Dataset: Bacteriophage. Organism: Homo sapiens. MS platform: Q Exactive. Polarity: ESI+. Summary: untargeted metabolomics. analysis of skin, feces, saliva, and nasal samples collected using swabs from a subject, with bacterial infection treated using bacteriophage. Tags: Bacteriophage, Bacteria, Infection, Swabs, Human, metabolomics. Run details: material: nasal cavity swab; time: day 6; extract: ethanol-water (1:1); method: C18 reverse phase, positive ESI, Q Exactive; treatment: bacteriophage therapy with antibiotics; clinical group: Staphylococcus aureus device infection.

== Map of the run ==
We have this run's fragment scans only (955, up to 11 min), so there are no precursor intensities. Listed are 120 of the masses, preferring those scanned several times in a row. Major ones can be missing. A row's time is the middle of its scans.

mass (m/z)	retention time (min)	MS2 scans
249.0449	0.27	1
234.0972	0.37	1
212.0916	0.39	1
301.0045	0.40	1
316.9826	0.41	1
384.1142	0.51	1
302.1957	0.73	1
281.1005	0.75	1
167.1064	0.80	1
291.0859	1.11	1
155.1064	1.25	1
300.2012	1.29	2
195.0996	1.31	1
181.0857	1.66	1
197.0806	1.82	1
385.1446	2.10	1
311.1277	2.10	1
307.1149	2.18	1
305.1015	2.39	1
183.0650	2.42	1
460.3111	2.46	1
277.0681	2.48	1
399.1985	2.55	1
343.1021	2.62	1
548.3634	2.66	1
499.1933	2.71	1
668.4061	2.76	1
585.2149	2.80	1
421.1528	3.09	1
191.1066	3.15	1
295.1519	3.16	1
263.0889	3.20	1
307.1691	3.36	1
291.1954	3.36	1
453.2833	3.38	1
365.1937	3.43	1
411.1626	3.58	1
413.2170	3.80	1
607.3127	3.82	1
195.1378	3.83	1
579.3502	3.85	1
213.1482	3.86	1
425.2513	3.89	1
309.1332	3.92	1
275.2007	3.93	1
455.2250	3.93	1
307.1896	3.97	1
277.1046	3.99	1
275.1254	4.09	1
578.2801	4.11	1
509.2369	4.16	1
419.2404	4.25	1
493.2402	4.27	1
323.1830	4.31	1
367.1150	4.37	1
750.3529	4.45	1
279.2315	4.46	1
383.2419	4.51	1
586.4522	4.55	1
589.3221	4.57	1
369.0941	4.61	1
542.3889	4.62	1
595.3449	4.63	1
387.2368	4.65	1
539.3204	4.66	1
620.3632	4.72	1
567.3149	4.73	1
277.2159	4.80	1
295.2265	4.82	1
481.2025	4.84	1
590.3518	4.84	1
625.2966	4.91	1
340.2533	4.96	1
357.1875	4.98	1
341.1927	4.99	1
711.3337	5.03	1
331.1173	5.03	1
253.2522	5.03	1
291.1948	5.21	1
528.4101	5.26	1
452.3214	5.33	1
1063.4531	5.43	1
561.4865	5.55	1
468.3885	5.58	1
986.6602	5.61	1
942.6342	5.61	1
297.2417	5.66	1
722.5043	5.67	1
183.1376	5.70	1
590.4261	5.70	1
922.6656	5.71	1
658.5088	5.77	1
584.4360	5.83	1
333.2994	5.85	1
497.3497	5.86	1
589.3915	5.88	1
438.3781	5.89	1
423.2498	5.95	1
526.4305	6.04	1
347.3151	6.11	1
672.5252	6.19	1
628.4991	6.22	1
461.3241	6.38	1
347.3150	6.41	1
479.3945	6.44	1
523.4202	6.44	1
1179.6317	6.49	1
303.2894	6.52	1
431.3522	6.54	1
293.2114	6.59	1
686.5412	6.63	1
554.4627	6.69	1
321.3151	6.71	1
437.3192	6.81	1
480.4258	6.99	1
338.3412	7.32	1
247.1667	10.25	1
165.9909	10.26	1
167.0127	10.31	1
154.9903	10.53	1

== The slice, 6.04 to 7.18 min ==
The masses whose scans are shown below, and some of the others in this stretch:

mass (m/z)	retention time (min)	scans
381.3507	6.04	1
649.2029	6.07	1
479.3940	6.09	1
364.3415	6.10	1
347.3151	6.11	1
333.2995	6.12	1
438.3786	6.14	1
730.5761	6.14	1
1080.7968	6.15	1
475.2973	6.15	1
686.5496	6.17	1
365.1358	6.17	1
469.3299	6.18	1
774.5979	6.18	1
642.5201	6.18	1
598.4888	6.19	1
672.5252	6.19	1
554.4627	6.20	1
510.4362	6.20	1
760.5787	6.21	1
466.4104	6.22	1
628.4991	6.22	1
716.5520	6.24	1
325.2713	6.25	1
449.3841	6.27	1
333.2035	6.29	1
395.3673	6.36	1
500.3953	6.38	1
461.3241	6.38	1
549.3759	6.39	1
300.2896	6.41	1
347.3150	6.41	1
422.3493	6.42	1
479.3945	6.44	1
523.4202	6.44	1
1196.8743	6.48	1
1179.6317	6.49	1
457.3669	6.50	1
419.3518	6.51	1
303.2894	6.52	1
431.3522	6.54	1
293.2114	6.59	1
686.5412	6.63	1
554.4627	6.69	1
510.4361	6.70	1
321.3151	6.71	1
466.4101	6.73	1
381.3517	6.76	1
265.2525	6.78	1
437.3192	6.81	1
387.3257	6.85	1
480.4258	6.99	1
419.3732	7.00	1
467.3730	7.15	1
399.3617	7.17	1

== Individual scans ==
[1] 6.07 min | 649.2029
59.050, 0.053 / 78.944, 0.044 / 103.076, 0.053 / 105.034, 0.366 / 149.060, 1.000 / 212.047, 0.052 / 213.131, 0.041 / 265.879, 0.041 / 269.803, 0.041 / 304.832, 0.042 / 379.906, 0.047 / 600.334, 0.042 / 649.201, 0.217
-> Fragments with one fitting formula: 103.076 C5H11O2+, 59.050 C3H7O+.

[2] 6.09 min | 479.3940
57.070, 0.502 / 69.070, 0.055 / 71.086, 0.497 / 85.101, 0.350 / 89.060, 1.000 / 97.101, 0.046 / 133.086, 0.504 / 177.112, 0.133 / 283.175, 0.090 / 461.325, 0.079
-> [M+H]+ of C26H54O7; a weak lead is 3,6,9,12,15,18-Hexaoxadotriacontan-1-ol, CCCCCCCCCCCCCCOCCOCCOCCOCCOCCOCCO or something close to it.
Annotated peaks: m/z 57.070 C4H9+; m/z 69.070 C5H9+; m/z 71.086 C5H11+; m/z 85.101 C6H13+; m/z 97.101 C7H13+; m/z 283.175 C12H27O7+ loss of C14H28

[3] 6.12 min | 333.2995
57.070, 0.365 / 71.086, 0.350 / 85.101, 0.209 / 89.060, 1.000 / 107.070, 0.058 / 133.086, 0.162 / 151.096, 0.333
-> [M+H]+ of C19H40O4; a weak lead is 2-[2-(2-tridecoxyethoxy)ethoxy]ethanol, CCCCCCCCCCCCCOCCOCCOCCO or something close to it.
Annotated peaks: m/z 57.070 C4H9+; m/z 71.086 C5H11+; m/z 85.101 C6H13+; m/z 107.070 C4H11O3+; m/z 151.096 C6H15O4+ loss of C13H26

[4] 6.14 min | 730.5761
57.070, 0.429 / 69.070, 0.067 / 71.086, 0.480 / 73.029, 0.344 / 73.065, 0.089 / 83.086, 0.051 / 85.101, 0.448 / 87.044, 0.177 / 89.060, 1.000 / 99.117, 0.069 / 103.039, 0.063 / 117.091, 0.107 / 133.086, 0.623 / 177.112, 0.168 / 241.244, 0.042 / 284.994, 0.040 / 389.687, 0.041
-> Fragments with one fitting formula: 133.086 C6H13O3+, 117.091 C6H13O2+, 103.039 C4H7O3+, 99.117 C7H15+, 89.060 C4H9O2+, 87.044 C4H7O2+, 85.101 C6H13+, 83.086 C6H11+, 73.065 C4H9O+, 73.029 C3H5O2+, 71.086 C5H11+, 69.070 C5H9+, 57.070 C4H9+. Possible markers: 133.086 (polyethylene glycol unit), 89.060 (polyethylene glycol unit).

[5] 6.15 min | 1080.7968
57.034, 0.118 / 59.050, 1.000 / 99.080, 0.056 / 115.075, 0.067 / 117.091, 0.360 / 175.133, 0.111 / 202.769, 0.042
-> [M+NH4]+ of C54H110O19; best candidate, uncertain: CC(O)COC(C)COC(C)COC(C)COC(C)COC(C)COC(C)COC(C)COC(C)COC(C)COC(C)COC(C)COC(C)COC(C)COC(C)COC(C)COC(C)COC(C)CO.
Possible structures for C54H110O19 [M+NH4]+ (probability): CC(O)COC(C)COC(C)COC(C)COC(C)COC(C)COC(C)COC(C)COC(C)COC(C)COC(C)COC(C)COC(C)COC(C)COC(C)COC(C)COC(C)COC(C)CO (0.56); none of these (0.44)
Annotated peaks: m/z 57.034 C3H5O+; m/z 59.050 C3H7O+; m/z 99.080 C6H11O+; m/z 115.075 C6H11O2+; m/z 117.091 C6H13O2+; m/z 175.133 C9H19O3+

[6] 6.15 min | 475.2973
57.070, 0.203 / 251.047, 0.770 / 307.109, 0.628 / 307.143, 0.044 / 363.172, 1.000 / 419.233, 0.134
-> [M+H]+ of C28H43O4P; best candidate, uncertain: bis(2,4-ditert-butylphenyl) hydrogen phosphate, CC(C)(C)c1ccc(OP(=O)(O)Oc2ccc(C(C)(C)C)cc2C(C)(C)C)c(C(C)(C)C)c1. Likely class: Organic phosphoric acids and derivatives.
Possible structures for C28H43O4P [M+H]+ (probability): bis(2,4-ditert-butylphenyl) hydrogen phosphate, CC(C)(C)c1ccc(OP(=O)(O)Oc2ccc(C(C)(C)C)cc2C(C)(C)C)c(C(C)(C)C)c1 (0.58); none of these (0.42)
Annotated peaks: m/z 57.070 C4H9+; m/z 251.047 C12H12O4P+; m/z 307.109 C16H20O4P+ loss of C12H24; m/z 363.172 C20H28O4P+ loss of C8H16

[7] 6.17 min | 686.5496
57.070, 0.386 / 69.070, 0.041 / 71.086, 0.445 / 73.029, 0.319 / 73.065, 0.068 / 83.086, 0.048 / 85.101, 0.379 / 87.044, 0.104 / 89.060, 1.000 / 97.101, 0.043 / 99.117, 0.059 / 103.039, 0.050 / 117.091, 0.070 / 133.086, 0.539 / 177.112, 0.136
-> Fragments with one fitting formula: 133.086 C6H13O3+, 117.091 C6H13O2+, 103.039 C4H7O3+, 99.117 C7H15+, 89.060 C4H9O2+, 87.044 C4H7O2+, 85.101 C6H13+, 73.065 C4H9O+, 73.029 C3H5O2+, 71.086 C5H11+, 57.070 C4H9+. Possible markers: 133.086 (polyethylene glycol unit), 89.060 (polyethylene glycol unit).

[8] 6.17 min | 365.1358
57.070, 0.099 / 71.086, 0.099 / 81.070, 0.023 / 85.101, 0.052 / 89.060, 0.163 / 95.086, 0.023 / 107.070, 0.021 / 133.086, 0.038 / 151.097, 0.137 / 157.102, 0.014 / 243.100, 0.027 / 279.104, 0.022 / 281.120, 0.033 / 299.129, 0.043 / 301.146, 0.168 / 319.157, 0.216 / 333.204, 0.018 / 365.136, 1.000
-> Likely formula C20H22O5 ([M+Na]+, ion C20H22NaO5+).
Annotated peaks: m/z 57.070 C4H9+; m/z 71.086 C5H11+; m/z 81.070 C6H9+; m/z 85.101 C6H13+; m/z 95.086 C7H11+; m/z 107.070 C4H11O3+; m/z 151.097 C6H15O4+; m/z 157.102 C12H13+; m/z 243.100 C13H16NaO3+ loss of C7H6O2; m/z 365.136 C20H22NaO5+ precursor

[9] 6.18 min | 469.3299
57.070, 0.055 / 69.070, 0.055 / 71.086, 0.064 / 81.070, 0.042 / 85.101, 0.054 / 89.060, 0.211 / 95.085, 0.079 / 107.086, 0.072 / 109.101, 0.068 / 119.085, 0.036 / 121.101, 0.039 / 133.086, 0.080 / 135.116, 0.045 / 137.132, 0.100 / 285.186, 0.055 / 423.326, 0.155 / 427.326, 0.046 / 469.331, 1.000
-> Likely formula C28H46O4 ([M+Na]+, ion C28H46NaO4+). A better scan would help confirm this.
Annotated peaks: m/z 57.070 C4H9+; m/z 69.070 C5H9+; m/z 71.086 C5H11+; m/z 81.070 C6H9+; m/z 85.101 C6H13+; m/z 95.085 C7H11+; m/z 107.086 C8H11+; m/z 109.101 C8H13+; m/z 119.085 C9H11+; m/z 121.101 C9H13+; m/z 135.116 C10H15+; m/z 137.132 C10H17+; m/z 285.186 C19H25O2+; m/z 469.331 C28H46NaO4+ precursor

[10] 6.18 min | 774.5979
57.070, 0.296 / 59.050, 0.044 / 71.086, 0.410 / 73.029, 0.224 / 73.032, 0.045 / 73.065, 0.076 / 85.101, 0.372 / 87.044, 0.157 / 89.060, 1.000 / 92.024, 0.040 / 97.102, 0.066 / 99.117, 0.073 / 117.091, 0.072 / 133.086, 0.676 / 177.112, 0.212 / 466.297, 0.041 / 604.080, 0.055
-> Fragments with one fitting formula: 133.086 C6H13O3+, 117.091 C6H13O2+, 99.117 C7H15+, 97.102 C7H13+, 89.060 C4H9O2+, 87.044 C4H7O2+, 85.101 C6H13+, 73.065 C4H9O+, 73.029 C3H5O2+, 71.086 C5H11+, 57.070 C4H9+. Possible markers: 133.086 (polyethylene glycol unit), 89.060 (polyethylene glycol unit).

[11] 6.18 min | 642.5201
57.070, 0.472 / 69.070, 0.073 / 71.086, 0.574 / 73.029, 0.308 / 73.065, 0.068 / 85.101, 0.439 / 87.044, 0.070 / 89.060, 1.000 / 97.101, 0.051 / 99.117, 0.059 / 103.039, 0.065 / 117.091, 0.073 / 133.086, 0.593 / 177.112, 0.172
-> Fragments with one fitting formula: 133.086 C6H13O3+, 117.091 C6H13O2+, 103.039 C4H7O3+, 99.117 C7H15+, 97.101 C7H13+, 89.060 C4H9O2+, 87.044 C4H7O2+, 85.101 C6H13+, 73.065 C4H9O+, 73.029 C3H5O2+, 71.086 C5H11+, 69.070 C5H9+, 57.070 C4H9+. Possible markers: 133.086 (polyethylene glycol unit), 89.060 (polyethylene glycol unit).

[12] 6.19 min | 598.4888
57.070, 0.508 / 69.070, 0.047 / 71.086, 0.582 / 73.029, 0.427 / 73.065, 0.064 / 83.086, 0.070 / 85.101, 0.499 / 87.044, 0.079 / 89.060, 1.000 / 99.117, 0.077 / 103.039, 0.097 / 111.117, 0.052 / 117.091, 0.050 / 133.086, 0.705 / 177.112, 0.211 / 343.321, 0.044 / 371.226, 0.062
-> [M+NH4]+ of C31H64O9; a weak lead is CCCCCCCCCCCCCCCOCCOCCOCCOCCOCCOCCOCCOCCO or something close to it.
Annotated peaks: m/z 57.070 C4H9+; m/z 69.070 C5H9+; m/z 71.086 C5H11+; m/z 73.029 C3H5O2+; m/z 73.065 C4H9O+; m/z 83.086 C6H11+; m/z 85.101 C6H13+; m/z 87.044 C4H7O2+; m/z 99.117 C7H15+; m/z 103.039 C4H7O3+; m/z 111.117 C8H15+; m/z 117.091 C6H13O2+

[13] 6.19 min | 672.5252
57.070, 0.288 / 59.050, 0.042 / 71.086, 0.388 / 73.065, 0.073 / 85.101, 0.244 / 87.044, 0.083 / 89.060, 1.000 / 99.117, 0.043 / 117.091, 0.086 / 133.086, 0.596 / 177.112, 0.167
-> [M+NH4]+ of C34H70O11; a weak lead is CCCCCCCCCCCCCCOCCOCCOCCOCCOCCOCCOCCOCCOCCOCCO or something close to it. Likely class: Organooxygen compounds.
Annotated peaks: m/z 57.070 C4H9+; m/z 59.050 C3H7O+; m/z 71.086 C5H11+; m/z 73.065 C4H9O+; m/z 85.101 C6H13+; m/z 87.044 C4H7O2+; m/z 89.060 C4H9O2+; m/z 99.117 C7H15+; m/z 117.091 C6H13O2+; m/z 133.086 C6H13O3+; m/z 177.112 C8H17O4+

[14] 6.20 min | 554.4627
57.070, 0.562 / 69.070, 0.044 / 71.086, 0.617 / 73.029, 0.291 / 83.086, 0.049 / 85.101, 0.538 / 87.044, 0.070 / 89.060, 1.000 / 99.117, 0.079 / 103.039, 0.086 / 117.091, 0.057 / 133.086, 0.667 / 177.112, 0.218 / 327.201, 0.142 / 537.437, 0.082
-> [M+NH4]+ of C29H60O8; a weak lead is CCCCCCCCCCCCCCCOCCOCCOCCOCCOCCOCCOCCO or something close to it.
Annotated peaks: m/z 57.070 C4H9+; m/z 69.070 C5H9+; m/z 71.086 C5H11+; m/z 73.029 C3H5O2+; m/z 83.086 C6H11+; m/z 85.101 C6H13+; m/z 87.044 C4H7O2+; m/z 99.117 C7H15+; m/z 103.039 C4H7O3+; m/z 117.091 C6H13O2+; m/z 327.201 C14H31O8+; m/z 537.437 C29H61O8+ loss of NH3

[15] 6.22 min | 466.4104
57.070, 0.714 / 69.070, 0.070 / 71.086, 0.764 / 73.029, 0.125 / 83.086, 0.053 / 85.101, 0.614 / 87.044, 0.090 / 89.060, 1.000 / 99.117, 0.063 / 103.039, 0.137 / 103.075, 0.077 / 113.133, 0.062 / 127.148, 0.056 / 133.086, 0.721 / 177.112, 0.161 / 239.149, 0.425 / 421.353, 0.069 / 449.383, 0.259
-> Likely formula C25H52O6 ([M+NH4]+, ion C25H56NO6+).
Possible structures for C25H52O6 [M+NH4]+ (probability): CCCCCCCCCCCCCCCOCCOCCOCCOCCOCCO (0.43); none of these (0.57)
Annotated peaks: m/z 57.070 C4H9+; m/z 69.070 C5H9+; m/z 71.086 C5H11+; m/z 73.029 C3H5O2+; m/z 83.086 C6H11+; m/z 85.101 C6H13+; m/z 87.044 C4H7O2+; m/z 99.117 C7H15+; m/z 103.039 C4H7O3+; m/z 103.075 C5H11O2+; m/z 113.133 C8H17+; m/z 127.148 C9H19+; m/z 239.149 C10H23O6+; m/z 421.353 C23H49O6+ loss of C2H7N; m/z 449.383 C25H53O6+ loss of NH3

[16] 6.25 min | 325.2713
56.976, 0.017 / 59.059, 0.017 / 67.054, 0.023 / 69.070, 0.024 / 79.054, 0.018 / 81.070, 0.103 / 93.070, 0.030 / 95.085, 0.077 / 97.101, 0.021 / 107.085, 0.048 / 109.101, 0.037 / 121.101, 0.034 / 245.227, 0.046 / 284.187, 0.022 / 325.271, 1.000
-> Likely formula C18H38O3 ([M+Na]+, ion C18H38NaO3+). This ion alone may not settle the call.
Annotated peaks: m/z 67.054 C5H7+; m/z 69.070 C5H9+; m/z 79.054 C6H7+; m/z 81.070 C6H9+; m/z 93.070 C7H9+; m/z 95.085 C7H11+; m/z 97.101 C7H13+; m/z 107.085 C8H11+; m/z 109.101 C8H13+; m/z 121.101 C9H13+; m/z 325.271 C18H38NaO3+ precursor

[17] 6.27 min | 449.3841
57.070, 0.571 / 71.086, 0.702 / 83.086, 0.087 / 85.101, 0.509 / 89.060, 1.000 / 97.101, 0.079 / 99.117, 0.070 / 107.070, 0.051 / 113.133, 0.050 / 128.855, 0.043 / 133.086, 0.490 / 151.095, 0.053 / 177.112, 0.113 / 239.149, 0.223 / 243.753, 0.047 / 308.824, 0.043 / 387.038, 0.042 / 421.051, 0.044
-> Comes out with scan 15, and the two masses fit one molecule, C25H52O6, as [M+NH4]+ there and [M+H]+ here. [M+H]+ of C25H52O6; a weak lead is CCCCCCCCCCCCCCCOCCOCCOCCOCCOCCO or something close to it.
Annotated peaks: m/z 57.070 C4H9+; m/z 71.086 C5H11+; m/z 83.086 C6H11+; m/z 85.101 C6H13+; m/z 97.101 C7H13+; m/z 99.117 C7H15+; m/z 107.070 C4H11O3+; m/z 113.133 C8H17+; m/z 239.149 C10H23O6+

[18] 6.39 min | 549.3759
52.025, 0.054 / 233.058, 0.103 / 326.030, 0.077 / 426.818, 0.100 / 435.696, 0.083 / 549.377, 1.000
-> The ion is C30H54NaO7+. This ion alone may not settle the call.

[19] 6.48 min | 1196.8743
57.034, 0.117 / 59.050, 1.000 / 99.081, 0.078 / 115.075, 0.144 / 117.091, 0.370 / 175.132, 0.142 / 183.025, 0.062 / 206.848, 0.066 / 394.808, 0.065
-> Fragments with one fitting formula: 117.091 C6H13O2+, 115.075 C6H11O2+, 99.081 C6H11O+, 59.050 C3H7O+, 57.034 C3H5O+.

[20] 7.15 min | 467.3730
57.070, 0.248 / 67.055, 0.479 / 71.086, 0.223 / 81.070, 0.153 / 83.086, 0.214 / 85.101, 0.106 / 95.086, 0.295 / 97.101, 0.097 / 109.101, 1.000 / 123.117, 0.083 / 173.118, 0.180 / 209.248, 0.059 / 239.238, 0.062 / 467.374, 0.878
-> Best ion formula, uncertain: C28H51O5+.
Annotated peaks: m/z 57.070 C4H9+; m/z 67.055 C5H7+; m/z 71.086 C5H11+; m/z 81.070 C6H9+; m/z 83.086 C6H11+; m/z 85.101 C6H13+; m/z 95.086 C7H11+; m/z 97.101 C7H13+; m/z 109.101 C8H13+; m/z 123.117 C9H15+; m/z 173.118 C9H17O3+; m/z 239.238 C16H31O+; m/z 467.374 C28H51O5+ precursor

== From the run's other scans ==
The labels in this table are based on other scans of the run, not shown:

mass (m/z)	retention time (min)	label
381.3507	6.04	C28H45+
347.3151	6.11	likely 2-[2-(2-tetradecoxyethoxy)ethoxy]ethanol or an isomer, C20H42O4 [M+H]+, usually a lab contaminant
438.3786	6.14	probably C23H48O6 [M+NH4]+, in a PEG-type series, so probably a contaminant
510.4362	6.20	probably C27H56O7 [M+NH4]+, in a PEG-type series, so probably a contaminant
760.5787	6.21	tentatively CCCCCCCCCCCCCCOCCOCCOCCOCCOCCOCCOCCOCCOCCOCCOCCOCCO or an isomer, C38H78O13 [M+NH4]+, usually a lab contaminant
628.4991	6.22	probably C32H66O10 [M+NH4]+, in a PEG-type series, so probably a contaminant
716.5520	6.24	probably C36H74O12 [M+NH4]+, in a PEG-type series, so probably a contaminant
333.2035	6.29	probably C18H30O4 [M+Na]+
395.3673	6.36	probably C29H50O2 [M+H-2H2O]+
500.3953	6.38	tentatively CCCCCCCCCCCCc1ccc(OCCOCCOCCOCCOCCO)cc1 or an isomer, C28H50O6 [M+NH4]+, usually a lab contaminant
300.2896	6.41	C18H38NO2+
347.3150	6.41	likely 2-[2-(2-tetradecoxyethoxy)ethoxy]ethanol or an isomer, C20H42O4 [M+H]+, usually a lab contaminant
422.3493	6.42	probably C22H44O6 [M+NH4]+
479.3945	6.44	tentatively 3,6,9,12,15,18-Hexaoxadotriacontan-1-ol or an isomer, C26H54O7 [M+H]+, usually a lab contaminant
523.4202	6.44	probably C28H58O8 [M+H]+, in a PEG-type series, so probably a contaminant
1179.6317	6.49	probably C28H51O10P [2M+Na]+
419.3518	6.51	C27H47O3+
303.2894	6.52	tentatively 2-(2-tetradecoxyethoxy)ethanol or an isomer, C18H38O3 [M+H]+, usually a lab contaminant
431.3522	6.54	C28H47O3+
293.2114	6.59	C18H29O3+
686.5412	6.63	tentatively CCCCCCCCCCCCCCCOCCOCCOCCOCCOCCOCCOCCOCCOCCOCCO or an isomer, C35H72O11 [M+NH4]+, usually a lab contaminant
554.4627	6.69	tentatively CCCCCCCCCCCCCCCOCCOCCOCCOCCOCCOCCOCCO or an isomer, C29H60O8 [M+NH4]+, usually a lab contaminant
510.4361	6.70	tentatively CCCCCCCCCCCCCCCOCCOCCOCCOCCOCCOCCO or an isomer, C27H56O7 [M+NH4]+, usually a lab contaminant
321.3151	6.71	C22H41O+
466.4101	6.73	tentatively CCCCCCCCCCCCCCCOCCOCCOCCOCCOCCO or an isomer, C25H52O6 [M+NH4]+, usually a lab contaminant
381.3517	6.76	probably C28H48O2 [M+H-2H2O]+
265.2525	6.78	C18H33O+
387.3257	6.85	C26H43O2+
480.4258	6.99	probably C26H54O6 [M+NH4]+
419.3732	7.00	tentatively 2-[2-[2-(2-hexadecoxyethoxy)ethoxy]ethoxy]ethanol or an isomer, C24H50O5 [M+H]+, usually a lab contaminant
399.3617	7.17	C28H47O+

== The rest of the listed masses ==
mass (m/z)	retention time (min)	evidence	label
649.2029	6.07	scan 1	not assigned
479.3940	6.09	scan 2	tentatively 3,6,9,12,15,18-Hexaoxadotriacontan-1-ol or an isomer, C26H54O7 [M+H]+, usually a lab contaminant
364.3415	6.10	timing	probably [M+NH4]+ of the molecule that gives 347.3151 (likely 2-[2-(2-tetradecoxyethoxy)ethoxy]ethanol or an isomer), usually a lab contaminant
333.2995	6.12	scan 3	tentatively 2-[2-(2-tridecoxyethoxy)ethoxy]ethanol or an isomer, C19H40O4 [M+H]+, usually a lab contaminant
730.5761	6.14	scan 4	not assigned
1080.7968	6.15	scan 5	tentatively CC(O)COC(C)COC(C)COC(C)COC(C)COC(C)COC(C)COC(C)COC(C)COC(C)COC(C)COC(C)COC(C)COC(C)COC(C)COC(C)COC(C)COC(C)CO, C54H110O19 [M+NH4]+, usually a lab contaminant
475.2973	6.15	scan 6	tentatively bis(2,4-ditert-butylphenyl) hydrogen phosphate, C28H43O4P [M+H]+, usually a lab contaminant
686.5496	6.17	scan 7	not assigned
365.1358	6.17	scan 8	probably C20H22O5 [M+Na]+
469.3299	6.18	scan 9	probably C28H46O4 [M+Na]+
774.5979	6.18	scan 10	not assigned
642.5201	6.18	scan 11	not assigned
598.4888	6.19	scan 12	tentatively CCCCCCCCCCCCCCCOCCOCCOCCOCCOCCOCCOCCOCCO or an isomer, C31H64O9 [M+NH4]+, usually a lab contaminant
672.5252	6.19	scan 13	tentatively CCCCCCCCCCCCCCOCCOCCOCCOCCOCCOCCOCCOCCOCCOCCO or an isomer, C34H70O11 [M+NH4]+, usually a lab contaminant
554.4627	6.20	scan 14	tentatively CCCCCCCCCCCCCCCOCCOCCOCCOCCOCCOCCOCCO or an isomer, C29H60O8 [M+NH4]+, usually a lab contaminant
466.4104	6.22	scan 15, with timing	probably [M+NH4]+ of the molecule that gives 449.3841 (tentatively CCCCCCCCCCCCCCCOCCOCCOCCOCCOCCO or an isomer), usually a lab contaminant
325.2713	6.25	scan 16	probably C18H38O3 [M+Na]+
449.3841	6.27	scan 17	tentatively CCCCCCCCCCCCCCCOCCOCCOCCOCCOCCO or an isomer, C25H52O6 [M+H]+, usually a lab contaminant
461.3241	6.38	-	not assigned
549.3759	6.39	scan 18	probably C30H54NaO7+
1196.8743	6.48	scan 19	not assigned
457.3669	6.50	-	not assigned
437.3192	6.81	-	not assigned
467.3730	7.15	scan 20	tentatively C28H51O5+

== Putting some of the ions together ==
- At 6.11 min, 2 masses probably come from one molecule, likely 2-[2-(2-tetradecoxyethoxy)ethoxy]ethanol or an isomer (C20H42O4), usually a lab contaminant: 347.3151 [M+H]+ and 364.3415 [M+NH4]+.
- At 6.27 min, 2 masses probably come from one molecule, tentatively CCCCCCCCCCCCCCCOCCOCCOCCOCCOCCO or an isomer (C25H52O6), usually a lab contaminant: 449.3841 [M+H]+ and 466.4104 [M+NH4]+.